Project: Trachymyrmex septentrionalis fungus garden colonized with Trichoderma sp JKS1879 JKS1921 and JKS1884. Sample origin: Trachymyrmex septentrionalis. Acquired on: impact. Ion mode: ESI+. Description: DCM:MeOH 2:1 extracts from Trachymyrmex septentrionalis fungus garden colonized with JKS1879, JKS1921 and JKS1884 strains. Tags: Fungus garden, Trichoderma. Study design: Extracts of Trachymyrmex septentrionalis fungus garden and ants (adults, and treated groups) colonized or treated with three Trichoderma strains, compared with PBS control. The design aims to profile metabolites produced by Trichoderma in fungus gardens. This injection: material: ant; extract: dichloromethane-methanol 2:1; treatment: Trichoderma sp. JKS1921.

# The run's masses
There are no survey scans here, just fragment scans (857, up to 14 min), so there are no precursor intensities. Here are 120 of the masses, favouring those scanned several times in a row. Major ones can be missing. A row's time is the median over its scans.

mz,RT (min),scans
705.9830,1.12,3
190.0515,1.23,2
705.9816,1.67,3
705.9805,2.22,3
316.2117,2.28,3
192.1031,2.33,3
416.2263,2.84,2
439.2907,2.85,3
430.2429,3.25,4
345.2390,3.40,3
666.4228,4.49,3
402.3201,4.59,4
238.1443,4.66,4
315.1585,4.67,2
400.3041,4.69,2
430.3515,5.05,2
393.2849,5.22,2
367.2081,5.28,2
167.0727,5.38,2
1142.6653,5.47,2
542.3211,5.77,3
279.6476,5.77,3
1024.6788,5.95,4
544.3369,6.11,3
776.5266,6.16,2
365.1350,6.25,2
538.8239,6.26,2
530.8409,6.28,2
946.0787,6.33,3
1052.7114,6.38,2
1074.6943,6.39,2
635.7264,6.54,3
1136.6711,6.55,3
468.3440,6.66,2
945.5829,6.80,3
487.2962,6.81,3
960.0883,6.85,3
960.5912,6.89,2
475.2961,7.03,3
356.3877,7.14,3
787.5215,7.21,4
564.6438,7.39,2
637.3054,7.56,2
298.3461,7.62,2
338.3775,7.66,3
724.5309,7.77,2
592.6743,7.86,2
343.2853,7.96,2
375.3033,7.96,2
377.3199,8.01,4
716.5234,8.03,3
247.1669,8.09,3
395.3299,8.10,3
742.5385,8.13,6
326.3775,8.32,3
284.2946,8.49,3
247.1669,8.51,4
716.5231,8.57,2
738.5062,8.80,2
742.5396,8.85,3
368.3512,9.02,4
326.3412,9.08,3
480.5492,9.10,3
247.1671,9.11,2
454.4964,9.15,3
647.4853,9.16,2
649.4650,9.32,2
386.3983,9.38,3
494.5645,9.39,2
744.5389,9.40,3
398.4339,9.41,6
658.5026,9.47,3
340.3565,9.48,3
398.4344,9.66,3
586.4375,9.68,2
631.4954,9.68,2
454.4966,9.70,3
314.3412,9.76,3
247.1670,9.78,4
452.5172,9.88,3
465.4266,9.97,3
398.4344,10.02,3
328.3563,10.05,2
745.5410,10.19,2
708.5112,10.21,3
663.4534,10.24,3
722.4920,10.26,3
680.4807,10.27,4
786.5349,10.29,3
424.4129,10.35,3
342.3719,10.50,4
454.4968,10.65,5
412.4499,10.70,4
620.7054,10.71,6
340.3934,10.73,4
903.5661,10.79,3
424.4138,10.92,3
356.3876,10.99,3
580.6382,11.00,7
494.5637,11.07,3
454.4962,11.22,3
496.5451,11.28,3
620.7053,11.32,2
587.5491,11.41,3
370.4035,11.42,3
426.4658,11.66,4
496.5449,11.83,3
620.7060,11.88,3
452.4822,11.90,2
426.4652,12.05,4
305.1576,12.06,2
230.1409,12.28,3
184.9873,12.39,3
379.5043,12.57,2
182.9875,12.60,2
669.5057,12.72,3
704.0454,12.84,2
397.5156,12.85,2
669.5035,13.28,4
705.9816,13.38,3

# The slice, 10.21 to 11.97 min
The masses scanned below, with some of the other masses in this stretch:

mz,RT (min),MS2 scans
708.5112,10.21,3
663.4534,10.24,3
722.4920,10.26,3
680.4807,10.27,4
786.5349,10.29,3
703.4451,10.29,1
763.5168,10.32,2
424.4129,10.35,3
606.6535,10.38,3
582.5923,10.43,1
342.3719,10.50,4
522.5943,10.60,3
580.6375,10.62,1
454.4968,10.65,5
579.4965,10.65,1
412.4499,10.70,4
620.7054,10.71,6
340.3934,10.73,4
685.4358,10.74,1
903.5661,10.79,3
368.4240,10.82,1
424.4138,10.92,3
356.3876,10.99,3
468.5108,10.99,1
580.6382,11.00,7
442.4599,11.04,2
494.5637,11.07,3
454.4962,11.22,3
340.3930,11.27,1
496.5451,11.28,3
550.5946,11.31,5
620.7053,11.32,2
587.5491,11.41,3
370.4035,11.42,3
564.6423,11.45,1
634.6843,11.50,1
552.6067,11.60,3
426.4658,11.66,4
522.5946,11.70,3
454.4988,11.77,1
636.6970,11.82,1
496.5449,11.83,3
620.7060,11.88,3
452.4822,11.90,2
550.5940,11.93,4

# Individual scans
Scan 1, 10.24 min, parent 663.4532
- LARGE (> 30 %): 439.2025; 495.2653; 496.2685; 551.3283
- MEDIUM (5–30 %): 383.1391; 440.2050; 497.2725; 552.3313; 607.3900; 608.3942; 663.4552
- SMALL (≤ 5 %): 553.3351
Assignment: [M+H]+ of Tris(2,4-di-tert-butylphenyl)phosphate (C42H63O4P); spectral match. CC(C)(C)c1ccc(OP(=O)(Oc2ccc(C(C)(C)C)cc2C(C)(C)C)Oc2ccc(C(C)(C)C)cc2C(C)(C)C)c(C(C)(C)C)c1. Class: Organic acids and derivatives > Organic phosphoric acids and derivatives.
Fragment ions:
  439.2025 C26H32O4P+
  495.2653 C30H40O4P+
  551.3283 C34H48O4P+
  607.3900 C38H56O4P+
  663.4552 precursor

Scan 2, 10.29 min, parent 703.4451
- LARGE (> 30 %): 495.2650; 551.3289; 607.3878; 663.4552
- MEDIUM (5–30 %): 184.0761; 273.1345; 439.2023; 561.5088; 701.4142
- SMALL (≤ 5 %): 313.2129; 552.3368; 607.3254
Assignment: Best ion formula, uncertain: C42H65NaO5P+.
Fragment ions:
  561.5088 C40H65O+
  607.3878 C36H57NaO4P+

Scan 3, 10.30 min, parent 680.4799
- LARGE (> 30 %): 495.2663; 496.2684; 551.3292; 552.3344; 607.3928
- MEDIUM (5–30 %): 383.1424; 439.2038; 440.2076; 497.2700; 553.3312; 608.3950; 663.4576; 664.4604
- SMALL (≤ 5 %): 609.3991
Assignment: Elutes with scan 1, and together they fit one molecule, C42H63O4P, as [M+H]+ there and [M+NH4]+ here. Likely Tris(2,4-di-tert-butylphenyl)phosphate, CC(C)(C)c1ccc(OP(=O)(Oc2ccc(C(C)(C)C)cc2C(C)(C)C)Oc2ccc(C(C)(C)C)cc2C(C)(C)C)c(C(C)(C)C)c1 (C42H63O4P, [M+NH4]+). Likely class: Organic phosphoric acids and derivatives.
Ranked candidates for C42H63O4P [M+NH4]+:
  Tris(2,4-di-tert-butylphenyl)phosphate, CC(C)(C)c1ccc(OP(=O)(Oc2ccc(C(C)(C)C)cc2C(C)(C)C)Oc2ccc(C(C)(C)C)cc2C(C)(C)C)c(C(C)(C)C)c1: 80%
  something else: 20%
Fragment ions:
  383.1424 C22H24O4P+
  439.2038 C26H32O4P+
  495.2663 C30H40O4P+
  551.3292 C34H48O4P+
  607.3928 C38H56O4P+
  663.4576 C42H64O4P+
  664.4604 C42H65O4P+•

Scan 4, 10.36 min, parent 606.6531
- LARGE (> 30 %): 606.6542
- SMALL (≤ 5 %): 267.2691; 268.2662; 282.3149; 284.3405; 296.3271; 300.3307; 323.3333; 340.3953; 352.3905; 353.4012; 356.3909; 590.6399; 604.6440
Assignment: Likely siloxane background ion. A better scan would help confirm this.

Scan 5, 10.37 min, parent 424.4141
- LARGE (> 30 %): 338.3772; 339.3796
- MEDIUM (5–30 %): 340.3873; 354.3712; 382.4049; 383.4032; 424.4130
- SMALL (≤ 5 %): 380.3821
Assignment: Best ion formula, uncertain: C27H54NO2+. A better scan would help confirm this.

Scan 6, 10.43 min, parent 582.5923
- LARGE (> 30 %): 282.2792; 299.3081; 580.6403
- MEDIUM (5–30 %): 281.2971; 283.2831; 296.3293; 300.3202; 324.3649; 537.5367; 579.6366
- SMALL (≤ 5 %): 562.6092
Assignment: [M+NH4]+ of C36H72N2O2; a weak lead is N-[2-(hexadecanoylamino)ethyl]octadecanamide, CCCCCCCCCCCCCCCCCC(=O)NCCNC(=O)CCCCCCCCCCCCCCC or something close to it. A better scan would help confirm this.
Fragment ions:
  281.2971 C18H37N2+
  282.2792 C18H36NO+
  299.3081 C18H39N2O+
  324.3649 C22H46N+
  537.5367 C34H69N2O2+

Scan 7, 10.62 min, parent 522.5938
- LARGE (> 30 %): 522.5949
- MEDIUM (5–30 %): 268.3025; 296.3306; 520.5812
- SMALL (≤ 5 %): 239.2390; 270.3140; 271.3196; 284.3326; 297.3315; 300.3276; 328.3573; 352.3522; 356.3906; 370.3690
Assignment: Candidate ion formulas, none certain: C36H76N+, score 0.18. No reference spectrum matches.

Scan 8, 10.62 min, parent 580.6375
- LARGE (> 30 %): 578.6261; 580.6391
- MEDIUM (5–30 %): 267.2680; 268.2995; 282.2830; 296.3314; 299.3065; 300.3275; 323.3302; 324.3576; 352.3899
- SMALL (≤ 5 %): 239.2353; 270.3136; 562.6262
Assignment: Composition C39H82NO+; not identified further.

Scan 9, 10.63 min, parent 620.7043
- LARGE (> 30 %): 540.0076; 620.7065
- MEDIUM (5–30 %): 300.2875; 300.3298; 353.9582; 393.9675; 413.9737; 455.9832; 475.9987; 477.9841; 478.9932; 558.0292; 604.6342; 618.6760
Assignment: Likely inorganic or metal-containing ion. A better scan would help confirm this.

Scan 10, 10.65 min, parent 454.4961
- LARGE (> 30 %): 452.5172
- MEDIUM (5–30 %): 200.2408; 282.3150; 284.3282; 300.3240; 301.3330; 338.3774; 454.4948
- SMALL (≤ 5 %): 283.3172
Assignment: Best ion formula, uncertain: C30H64NO+. A better scan would help confirm this. Some main peaks are unassigned, so the spectrum may be mixed.

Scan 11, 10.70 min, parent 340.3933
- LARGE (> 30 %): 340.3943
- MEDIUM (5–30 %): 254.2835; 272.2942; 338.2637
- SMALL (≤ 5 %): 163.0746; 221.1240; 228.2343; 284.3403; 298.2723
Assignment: Best ion formula, uncertain: C23H50N+.

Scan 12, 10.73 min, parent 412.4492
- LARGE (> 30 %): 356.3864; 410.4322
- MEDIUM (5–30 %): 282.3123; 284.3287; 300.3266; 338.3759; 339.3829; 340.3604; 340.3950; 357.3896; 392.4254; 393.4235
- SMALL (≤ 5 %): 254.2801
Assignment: Best ion formula, uncertain: C27H58NO+. A better scan would help confirm this.

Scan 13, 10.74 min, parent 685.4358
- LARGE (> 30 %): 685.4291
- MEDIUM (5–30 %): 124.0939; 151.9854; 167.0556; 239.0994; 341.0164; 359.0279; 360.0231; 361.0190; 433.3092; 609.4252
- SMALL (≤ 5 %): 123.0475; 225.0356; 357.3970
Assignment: Likely siloxane background ion. A better scan would help confirm this.

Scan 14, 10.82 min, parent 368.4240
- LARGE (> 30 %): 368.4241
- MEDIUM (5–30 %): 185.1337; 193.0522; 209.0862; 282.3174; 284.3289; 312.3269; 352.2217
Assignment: Best ion formula, uncertain: C25H54N+.

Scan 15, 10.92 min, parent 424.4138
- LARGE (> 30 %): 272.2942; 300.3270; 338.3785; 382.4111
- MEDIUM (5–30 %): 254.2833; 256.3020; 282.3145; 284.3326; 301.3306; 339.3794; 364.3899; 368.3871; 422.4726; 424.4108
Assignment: Best ion formula, uncertain: C27H54NO2+.
Fragment ions:
  256.3020 C17H38N+
  272.2942 C17H38NO+
  284.3326 C19H42N+
  300.3270 C19H42NO+
  338.3785 C23H48N+

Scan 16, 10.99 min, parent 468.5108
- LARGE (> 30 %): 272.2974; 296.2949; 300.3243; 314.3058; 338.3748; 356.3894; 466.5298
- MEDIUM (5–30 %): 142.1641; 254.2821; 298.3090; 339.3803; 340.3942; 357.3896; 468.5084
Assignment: Composition C31H66NO+; not identified further. A better scan would help confirm this.

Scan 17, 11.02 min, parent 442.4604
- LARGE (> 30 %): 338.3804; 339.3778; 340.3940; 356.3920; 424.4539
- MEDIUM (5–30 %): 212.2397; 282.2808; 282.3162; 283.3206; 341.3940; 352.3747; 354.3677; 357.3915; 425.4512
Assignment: Mass differences fit H2O to 424.4539. Candidate ion formulas, none certain: C28H60NO2+, score 0.58. If right, neutral C28H59NO2, [M+H]+. Assuming C28H60NO2+: fragment formulas: 424.4539 C28H58NO+, 356.3920 C23H50NO+, 340.3940 C23H50N+, 338.3804 C23H48N+, 282.3162 C19H40N+, 212.2397 C14H30N+. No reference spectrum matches.

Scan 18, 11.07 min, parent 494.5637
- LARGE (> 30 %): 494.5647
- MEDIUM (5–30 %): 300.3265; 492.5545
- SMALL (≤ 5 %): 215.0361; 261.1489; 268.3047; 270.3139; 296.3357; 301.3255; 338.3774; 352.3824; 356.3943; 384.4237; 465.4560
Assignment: Best ion formula, uncertain: C34H72N+.

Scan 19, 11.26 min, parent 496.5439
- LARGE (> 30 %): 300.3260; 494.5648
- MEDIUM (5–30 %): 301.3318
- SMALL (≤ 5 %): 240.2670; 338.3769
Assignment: Best ion formula, uncertain: C33H70NO+. A better scan would help confirm this.

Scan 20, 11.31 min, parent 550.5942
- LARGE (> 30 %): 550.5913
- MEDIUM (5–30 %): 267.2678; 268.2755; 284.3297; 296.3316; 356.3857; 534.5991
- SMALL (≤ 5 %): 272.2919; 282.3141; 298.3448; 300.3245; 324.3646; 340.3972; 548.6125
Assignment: Best ion formula, uncertain: C37H76NO+. A better scan would help confirm this.
Fragment ions:
  267.2678 C18H35O+
  296.3316 C20H42N+
  324.3646 C22H46N+
  340.3972 C23H50N+
  550.5913 precursor

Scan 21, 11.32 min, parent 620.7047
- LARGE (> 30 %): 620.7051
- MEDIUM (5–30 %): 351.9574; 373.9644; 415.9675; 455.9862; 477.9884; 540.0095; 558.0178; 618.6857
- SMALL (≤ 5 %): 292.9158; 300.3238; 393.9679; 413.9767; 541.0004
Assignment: Likely inorganic or metal-containing ion. A better scan would help confirm this.

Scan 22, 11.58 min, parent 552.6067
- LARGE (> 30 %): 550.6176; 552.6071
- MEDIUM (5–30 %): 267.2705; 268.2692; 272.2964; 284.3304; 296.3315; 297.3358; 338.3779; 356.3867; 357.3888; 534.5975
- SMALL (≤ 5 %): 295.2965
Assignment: Best ion formula, uncertain: C37H78NO+. A better scan would help confirm this.

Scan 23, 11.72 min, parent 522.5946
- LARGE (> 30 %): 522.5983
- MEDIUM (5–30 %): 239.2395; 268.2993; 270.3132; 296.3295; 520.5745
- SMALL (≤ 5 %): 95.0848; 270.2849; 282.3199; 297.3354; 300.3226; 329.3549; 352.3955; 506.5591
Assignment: Best ion formula, uncertain: C36H76N+.

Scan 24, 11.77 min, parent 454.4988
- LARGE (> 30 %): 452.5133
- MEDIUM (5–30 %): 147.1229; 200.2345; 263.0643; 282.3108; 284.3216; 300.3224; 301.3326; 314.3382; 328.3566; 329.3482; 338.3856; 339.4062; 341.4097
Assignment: Best ion formula, uncertain: C30H64NO+. A better scan would help confirm this. Some main peaks are unassigned, so the spectrum may be mixed.

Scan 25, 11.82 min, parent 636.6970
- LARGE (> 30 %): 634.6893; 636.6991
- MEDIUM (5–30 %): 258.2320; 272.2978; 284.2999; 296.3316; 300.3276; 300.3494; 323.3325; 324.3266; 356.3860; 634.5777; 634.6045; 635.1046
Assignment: Candidate ion formulas, none certain: C43H90NO+, score 0.31. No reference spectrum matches.

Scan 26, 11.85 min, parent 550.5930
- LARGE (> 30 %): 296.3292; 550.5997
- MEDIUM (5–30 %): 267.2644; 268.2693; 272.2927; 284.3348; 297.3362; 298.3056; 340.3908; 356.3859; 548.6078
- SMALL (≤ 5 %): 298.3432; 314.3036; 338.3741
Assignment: Best ion formula, uncertain: C37H76NO+. A better scan would help confirm this.

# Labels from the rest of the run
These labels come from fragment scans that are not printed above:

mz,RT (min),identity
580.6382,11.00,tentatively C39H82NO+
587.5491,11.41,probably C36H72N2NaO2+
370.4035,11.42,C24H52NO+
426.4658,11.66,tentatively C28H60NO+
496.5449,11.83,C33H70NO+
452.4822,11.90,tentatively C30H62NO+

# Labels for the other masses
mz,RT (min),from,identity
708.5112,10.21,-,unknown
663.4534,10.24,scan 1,"putatively Tris(2,4-di-tert-butylphenyl)phosphate, C42H63O4P [M+H]+, usually a lab contaminant"
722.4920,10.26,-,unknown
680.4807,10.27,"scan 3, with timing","probably [M+NH4]+ of the molecule that gives 663.4534 (putatively Tris(2,4-di-tert-butylphenyl)phosphate), usually a lab contaminant"
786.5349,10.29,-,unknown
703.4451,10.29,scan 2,tentatively C42H65NaO5P+
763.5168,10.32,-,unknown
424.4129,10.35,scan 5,tentatively C27H54NO2+
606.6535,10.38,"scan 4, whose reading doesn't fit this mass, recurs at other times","unknown (perhaps background, or a peak's tail)"
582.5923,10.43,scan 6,"tentatively N-[2-(hexadecanoylamino)ethyl]octadecanamide or an isomer, C36H72N2O2 [M+NH4]+, usually a lab contaminant"
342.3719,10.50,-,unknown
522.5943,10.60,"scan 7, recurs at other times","unknown (perhaps background, or a peak's tail)"
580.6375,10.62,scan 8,probably C39H82NO+
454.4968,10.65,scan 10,tentatively C30H64NO+ (the spectrum may be mixed)
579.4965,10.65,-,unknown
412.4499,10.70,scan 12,tentatively C27H58NO+
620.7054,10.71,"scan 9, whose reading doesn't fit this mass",unknown
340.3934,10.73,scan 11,tentatively C23H50N+
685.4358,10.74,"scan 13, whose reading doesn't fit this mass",unknown
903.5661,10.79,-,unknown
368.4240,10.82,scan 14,tentatively C25H54N+
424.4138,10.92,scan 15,tentatively C27H54NO2+
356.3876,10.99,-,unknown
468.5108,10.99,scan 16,probably C31H66NO+
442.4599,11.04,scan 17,unknown
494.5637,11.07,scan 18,tentatively C34H72N+
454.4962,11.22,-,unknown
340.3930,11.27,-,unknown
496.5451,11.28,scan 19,tentatively C33H70NO+
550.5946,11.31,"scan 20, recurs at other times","tentatively C37H76NO+ (perhaps background, or a peak's tail)"
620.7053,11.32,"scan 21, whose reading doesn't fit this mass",unknown
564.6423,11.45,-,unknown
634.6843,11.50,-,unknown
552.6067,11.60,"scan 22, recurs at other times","tentatively C37H78NO+ (perhaps background, or a peak's tail)"
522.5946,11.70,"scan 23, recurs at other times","tentatively C36H76N+ (perhaps background, or a peak's tail)"
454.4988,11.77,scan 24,tentatively C30H64NO+ (the spectrum may be mixed)
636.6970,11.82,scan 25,unknown
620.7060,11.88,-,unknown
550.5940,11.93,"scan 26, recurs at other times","tentatively C37H76NO+ (perhaps background, or a peak's tail)"

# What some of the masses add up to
- At 10.24 min, 2 masses probably come from one molecule, putatively Tris(2,4-di-tert-butylphenyl)phosphate (C42H63O4P), usually a lab contaminant: 663.4534 [M+H]+ and 680.4807 [M+NH4]+.